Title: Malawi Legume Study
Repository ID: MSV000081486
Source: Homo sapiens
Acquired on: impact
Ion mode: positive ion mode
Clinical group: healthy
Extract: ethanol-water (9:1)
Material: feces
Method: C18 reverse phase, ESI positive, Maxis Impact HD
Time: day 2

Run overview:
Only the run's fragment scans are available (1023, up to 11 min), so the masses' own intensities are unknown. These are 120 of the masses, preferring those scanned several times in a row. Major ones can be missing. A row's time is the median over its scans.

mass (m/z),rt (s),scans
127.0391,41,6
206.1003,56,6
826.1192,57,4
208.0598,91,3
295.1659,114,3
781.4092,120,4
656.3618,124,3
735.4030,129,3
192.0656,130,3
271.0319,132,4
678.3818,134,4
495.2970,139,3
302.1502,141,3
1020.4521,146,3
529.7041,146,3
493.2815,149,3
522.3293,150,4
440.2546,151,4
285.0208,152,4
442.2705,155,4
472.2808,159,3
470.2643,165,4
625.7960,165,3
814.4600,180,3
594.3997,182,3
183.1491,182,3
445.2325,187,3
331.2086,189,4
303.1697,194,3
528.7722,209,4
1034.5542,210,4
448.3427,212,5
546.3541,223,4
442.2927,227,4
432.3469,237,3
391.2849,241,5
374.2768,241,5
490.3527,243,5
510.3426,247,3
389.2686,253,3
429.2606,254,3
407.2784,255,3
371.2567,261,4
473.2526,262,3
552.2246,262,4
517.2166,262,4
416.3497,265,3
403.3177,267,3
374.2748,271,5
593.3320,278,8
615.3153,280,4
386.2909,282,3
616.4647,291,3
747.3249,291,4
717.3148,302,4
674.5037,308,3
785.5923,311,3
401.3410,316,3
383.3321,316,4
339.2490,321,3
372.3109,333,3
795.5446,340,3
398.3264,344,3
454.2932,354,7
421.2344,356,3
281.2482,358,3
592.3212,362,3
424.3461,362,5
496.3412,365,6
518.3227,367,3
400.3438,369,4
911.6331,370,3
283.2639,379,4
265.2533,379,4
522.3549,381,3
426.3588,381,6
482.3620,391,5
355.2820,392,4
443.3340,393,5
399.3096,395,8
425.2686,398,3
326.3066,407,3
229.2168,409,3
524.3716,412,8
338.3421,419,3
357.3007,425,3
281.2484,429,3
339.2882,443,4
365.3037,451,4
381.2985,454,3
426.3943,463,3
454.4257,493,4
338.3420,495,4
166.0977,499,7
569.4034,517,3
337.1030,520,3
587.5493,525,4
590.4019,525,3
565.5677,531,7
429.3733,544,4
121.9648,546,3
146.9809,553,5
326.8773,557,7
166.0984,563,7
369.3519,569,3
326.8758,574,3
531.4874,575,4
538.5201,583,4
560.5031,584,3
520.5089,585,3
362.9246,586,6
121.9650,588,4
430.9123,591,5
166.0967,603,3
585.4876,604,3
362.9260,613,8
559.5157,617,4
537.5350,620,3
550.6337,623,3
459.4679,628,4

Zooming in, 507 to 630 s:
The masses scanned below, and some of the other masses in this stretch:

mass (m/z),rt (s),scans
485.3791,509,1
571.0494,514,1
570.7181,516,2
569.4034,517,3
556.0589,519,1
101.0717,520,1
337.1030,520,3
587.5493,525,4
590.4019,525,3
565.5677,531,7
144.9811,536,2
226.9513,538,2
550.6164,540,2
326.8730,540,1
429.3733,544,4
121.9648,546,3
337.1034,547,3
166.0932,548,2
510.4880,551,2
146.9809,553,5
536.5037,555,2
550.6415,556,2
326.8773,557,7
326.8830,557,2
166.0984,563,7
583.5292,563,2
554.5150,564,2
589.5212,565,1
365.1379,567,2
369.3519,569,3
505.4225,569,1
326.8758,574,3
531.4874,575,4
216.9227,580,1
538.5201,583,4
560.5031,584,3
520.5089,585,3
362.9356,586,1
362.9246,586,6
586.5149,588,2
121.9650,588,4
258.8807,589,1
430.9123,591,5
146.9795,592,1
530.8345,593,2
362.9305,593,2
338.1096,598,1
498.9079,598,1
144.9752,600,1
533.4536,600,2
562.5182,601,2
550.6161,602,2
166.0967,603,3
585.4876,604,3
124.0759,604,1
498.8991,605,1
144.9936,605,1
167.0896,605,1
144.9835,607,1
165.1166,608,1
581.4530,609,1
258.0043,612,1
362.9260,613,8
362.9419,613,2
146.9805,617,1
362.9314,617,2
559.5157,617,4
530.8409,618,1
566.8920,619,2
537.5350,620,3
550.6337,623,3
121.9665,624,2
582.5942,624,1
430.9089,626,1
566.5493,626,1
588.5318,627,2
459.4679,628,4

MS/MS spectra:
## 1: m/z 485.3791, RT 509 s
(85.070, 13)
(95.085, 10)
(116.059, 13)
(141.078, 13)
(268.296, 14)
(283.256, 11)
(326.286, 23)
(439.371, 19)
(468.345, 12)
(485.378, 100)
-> Fragments with one fitting formula: 95.085 C7H11+. No formula scored well. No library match.

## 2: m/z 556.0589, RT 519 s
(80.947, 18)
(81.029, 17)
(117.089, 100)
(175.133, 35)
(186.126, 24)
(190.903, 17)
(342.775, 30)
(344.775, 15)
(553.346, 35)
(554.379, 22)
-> No formula scored well. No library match.

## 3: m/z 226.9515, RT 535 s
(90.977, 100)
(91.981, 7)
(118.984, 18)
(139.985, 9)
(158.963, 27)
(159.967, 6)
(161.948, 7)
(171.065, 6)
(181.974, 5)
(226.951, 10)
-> Reads as salt cluster ion. This scan alone may not settle the call.

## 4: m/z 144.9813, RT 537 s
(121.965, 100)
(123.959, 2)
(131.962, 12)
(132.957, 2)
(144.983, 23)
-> Reads as inorganic or metal-containing ion.

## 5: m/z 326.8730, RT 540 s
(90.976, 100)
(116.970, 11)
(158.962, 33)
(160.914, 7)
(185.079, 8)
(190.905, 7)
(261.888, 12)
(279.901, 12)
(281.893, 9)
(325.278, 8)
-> Reads as inorganic or metal-containing ion.

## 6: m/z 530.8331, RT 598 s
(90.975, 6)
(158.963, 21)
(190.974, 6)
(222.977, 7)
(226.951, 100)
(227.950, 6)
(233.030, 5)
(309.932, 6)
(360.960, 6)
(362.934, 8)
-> Reads as inorganic or metal-containing ion.

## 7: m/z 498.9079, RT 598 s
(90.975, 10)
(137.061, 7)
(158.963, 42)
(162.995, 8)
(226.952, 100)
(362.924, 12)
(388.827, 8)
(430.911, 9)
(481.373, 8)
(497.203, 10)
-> Reads as inorganic or metal-containing ion. This scan alone may not settle the call.

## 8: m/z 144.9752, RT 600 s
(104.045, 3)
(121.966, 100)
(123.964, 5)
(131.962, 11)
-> Reads as inorganic or metal-containing ion. This scan alone may not settle the call.

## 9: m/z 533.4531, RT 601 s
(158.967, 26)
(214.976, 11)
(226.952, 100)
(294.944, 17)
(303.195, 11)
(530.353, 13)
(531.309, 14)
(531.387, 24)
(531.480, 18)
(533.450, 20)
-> The ion is C32H62NaO4+. Another ion of the same compound would help confirm this. Much of the strong signal is not assigned to this ion.

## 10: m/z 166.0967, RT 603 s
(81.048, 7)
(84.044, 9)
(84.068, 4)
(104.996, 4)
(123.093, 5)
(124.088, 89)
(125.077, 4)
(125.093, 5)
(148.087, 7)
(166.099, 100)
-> Best ion formula, uncertain: C8H12N3O+. This scan alone may not settle the call.

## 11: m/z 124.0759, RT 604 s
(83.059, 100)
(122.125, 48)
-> Best ion formula, uncertain: C7H10NO+. This scan alone may not settle the call.

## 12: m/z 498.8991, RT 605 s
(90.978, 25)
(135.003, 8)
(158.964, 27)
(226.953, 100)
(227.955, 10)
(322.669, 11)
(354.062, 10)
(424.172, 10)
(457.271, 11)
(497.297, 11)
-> Reads as salt cluster ion. This scan alone may not settle the call.

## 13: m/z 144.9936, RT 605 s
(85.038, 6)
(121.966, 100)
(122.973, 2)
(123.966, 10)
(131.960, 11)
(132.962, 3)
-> Reads as inorganic or metal-containing ion.

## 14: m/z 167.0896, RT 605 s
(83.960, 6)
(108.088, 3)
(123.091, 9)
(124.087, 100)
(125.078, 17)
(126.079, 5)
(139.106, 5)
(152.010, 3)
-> Best ion formula, uncertain: C9H12NO2+. The selected precursor is its M+1 isotope peak.

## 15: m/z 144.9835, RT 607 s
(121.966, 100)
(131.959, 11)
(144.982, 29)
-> Reads as inorganic or metal-containing ion.

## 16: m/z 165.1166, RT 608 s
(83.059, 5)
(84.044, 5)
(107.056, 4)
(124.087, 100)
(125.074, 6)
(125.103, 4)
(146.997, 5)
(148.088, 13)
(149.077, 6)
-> No formula scored well. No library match.

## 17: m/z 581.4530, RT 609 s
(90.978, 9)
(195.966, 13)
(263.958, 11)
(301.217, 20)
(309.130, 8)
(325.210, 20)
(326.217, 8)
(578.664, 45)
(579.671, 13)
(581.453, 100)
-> Best ion formula, uncertain: C36H62NaO4+. This scan alone may not settle the call.

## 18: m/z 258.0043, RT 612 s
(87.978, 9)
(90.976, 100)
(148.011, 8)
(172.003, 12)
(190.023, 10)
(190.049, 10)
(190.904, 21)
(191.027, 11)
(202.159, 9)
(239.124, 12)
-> Reads as inorganic or metal-containing ion. This scan alone may not settle the call.

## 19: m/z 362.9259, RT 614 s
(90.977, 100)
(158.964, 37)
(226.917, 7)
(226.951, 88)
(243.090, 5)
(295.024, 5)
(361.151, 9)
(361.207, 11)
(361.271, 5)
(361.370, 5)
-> Reads as salt cluster ion.

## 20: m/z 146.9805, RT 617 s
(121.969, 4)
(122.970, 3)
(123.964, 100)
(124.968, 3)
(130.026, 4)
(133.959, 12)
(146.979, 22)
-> Reads as inorganic or metal-containing ion.

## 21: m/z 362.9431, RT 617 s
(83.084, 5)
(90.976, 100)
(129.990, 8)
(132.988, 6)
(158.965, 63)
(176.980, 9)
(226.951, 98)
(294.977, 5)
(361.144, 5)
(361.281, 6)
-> Reads as inorganic or metal-containing ion.

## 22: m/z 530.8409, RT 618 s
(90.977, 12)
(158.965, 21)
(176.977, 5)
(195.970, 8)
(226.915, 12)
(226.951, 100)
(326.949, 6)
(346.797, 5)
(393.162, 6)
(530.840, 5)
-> Reads as inorganic or metal-containing ion.

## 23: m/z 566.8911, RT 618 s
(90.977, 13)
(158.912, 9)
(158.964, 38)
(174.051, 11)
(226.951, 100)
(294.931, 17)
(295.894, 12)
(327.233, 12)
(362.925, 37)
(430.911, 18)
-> Reads as salt cluster ion. This scan alone may not settle the call.

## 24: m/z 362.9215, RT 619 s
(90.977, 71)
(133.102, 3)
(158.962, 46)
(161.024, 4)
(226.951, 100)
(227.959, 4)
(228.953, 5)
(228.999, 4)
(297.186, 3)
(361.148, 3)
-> Reads as inorganic or metal-containing ion.

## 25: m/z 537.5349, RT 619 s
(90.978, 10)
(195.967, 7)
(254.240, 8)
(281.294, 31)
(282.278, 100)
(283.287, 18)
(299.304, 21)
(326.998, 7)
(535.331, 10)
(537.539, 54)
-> Ranked ion formulas (unconfirmed): C34H69N2O2+, score 0.14. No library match.

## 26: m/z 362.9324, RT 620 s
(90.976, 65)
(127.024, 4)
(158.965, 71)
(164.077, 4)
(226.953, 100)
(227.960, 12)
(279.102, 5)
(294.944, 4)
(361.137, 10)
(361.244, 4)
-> Reads as inorganic or metal-containing ion.

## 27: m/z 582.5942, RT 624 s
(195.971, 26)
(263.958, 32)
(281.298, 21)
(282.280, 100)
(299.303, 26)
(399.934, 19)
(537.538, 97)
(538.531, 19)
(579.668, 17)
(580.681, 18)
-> Reads as inorganic or metal-containing ion.

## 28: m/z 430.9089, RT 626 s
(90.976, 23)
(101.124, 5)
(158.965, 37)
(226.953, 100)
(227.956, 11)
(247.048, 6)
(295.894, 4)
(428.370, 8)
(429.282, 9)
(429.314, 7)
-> Reads as inorganic or metal-containing ion.

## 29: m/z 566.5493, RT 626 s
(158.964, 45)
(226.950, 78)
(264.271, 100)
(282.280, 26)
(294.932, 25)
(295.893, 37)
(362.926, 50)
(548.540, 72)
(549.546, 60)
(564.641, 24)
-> The ion is C36H72NO3+. Much of the strong signal is not assigned to this ion.

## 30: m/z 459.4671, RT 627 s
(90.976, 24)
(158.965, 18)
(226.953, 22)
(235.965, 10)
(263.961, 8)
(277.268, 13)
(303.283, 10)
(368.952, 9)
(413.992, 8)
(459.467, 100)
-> No formula scored well. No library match.

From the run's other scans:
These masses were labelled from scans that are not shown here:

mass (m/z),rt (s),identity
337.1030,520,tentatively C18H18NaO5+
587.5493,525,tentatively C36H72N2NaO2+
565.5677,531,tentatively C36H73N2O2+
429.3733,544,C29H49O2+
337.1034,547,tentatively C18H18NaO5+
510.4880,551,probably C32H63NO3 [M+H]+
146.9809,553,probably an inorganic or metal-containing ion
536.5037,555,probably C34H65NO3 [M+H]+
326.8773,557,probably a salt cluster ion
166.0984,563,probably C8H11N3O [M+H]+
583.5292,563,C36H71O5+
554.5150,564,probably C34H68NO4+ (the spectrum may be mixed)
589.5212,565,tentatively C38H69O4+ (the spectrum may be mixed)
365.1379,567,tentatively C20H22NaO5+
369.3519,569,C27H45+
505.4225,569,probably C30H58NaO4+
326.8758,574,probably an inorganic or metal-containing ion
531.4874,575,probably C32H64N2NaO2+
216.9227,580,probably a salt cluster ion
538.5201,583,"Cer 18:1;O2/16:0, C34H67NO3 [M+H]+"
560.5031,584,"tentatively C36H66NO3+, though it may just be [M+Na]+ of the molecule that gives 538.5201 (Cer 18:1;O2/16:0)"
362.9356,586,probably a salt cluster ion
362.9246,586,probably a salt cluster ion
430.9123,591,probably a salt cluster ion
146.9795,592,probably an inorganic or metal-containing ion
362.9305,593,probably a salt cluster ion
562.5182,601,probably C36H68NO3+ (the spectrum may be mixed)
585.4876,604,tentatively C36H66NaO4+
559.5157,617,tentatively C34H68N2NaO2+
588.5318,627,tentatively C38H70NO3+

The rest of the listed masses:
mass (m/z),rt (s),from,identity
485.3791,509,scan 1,unlabelled
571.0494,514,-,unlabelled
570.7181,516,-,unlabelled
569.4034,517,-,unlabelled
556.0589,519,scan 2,unlabelled
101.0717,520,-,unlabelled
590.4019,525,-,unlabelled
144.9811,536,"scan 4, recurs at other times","probably an inorganic or metal-containing ion (perhaps background, or a peak's tail)"
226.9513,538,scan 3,probably a salt cluster ion
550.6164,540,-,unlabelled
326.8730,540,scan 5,probably an inorganic or metal-containing ion
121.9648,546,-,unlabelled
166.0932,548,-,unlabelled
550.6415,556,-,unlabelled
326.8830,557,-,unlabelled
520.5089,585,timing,probably [M+H-H2O]+ of the molecule that gives 538.5201 (Cer 18:1;O2/16:0)
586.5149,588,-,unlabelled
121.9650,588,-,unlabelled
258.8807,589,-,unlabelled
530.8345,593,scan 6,probably an inorganic or metal-containing ion
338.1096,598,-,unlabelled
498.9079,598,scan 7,probably an inorganic or metal-containing ion
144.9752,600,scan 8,probably an inorganic or metal-containing ion
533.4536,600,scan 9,probably C32H62NaO4+ (the spectrum may be mixed)
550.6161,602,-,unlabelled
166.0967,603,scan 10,tentatively C8H12N3O+
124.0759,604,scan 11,tentatively C7H10NO+
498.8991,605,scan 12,probably a salt cluster ion
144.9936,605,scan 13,probably an inorganic or metal-containing ion
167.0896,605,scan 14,perhaps an isotope peak of C9H12NO2+
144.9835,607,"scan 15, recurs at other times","probably an inorganic or metal-containing ion (perhaps background, or a peak's tail)"
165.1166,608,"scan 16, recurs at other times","unlabelled (perhaps background, or a peak's tail)"
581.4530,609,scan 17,tentatively C36H62NaO4+
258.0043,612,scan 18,probably an inorganic or metal-containing ion
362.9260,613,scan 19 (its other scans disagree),probably a salt cluster ion
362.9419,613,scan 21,probably an inorganic or metal-containing ion
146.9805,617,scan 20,probably an inorganic or metal-containing ion
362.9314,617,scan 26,probably an inorganic or metal-containing ion
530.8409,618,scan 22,probably an inorganic or metal-containing ion
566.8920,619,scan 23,probably a salt cluster ion
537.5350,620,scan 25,unlabelled
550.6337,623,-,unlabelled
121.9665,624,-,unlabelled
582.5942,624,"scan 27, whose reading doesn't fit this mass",unlabelled
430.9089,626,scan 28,probably an inorganic or metal-containing ion
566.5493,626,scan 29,probably C36H72NO3+ (the spectrum may be mixed)
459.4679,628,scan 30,unlabelled

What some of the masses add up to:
- At 583 s, 2 masses probably come from one molecule, Cer 18:1;O2/16:0 (C34H67NO3): 538.5201 [M+H]+ and 520.5089 [M+H-H2O]+.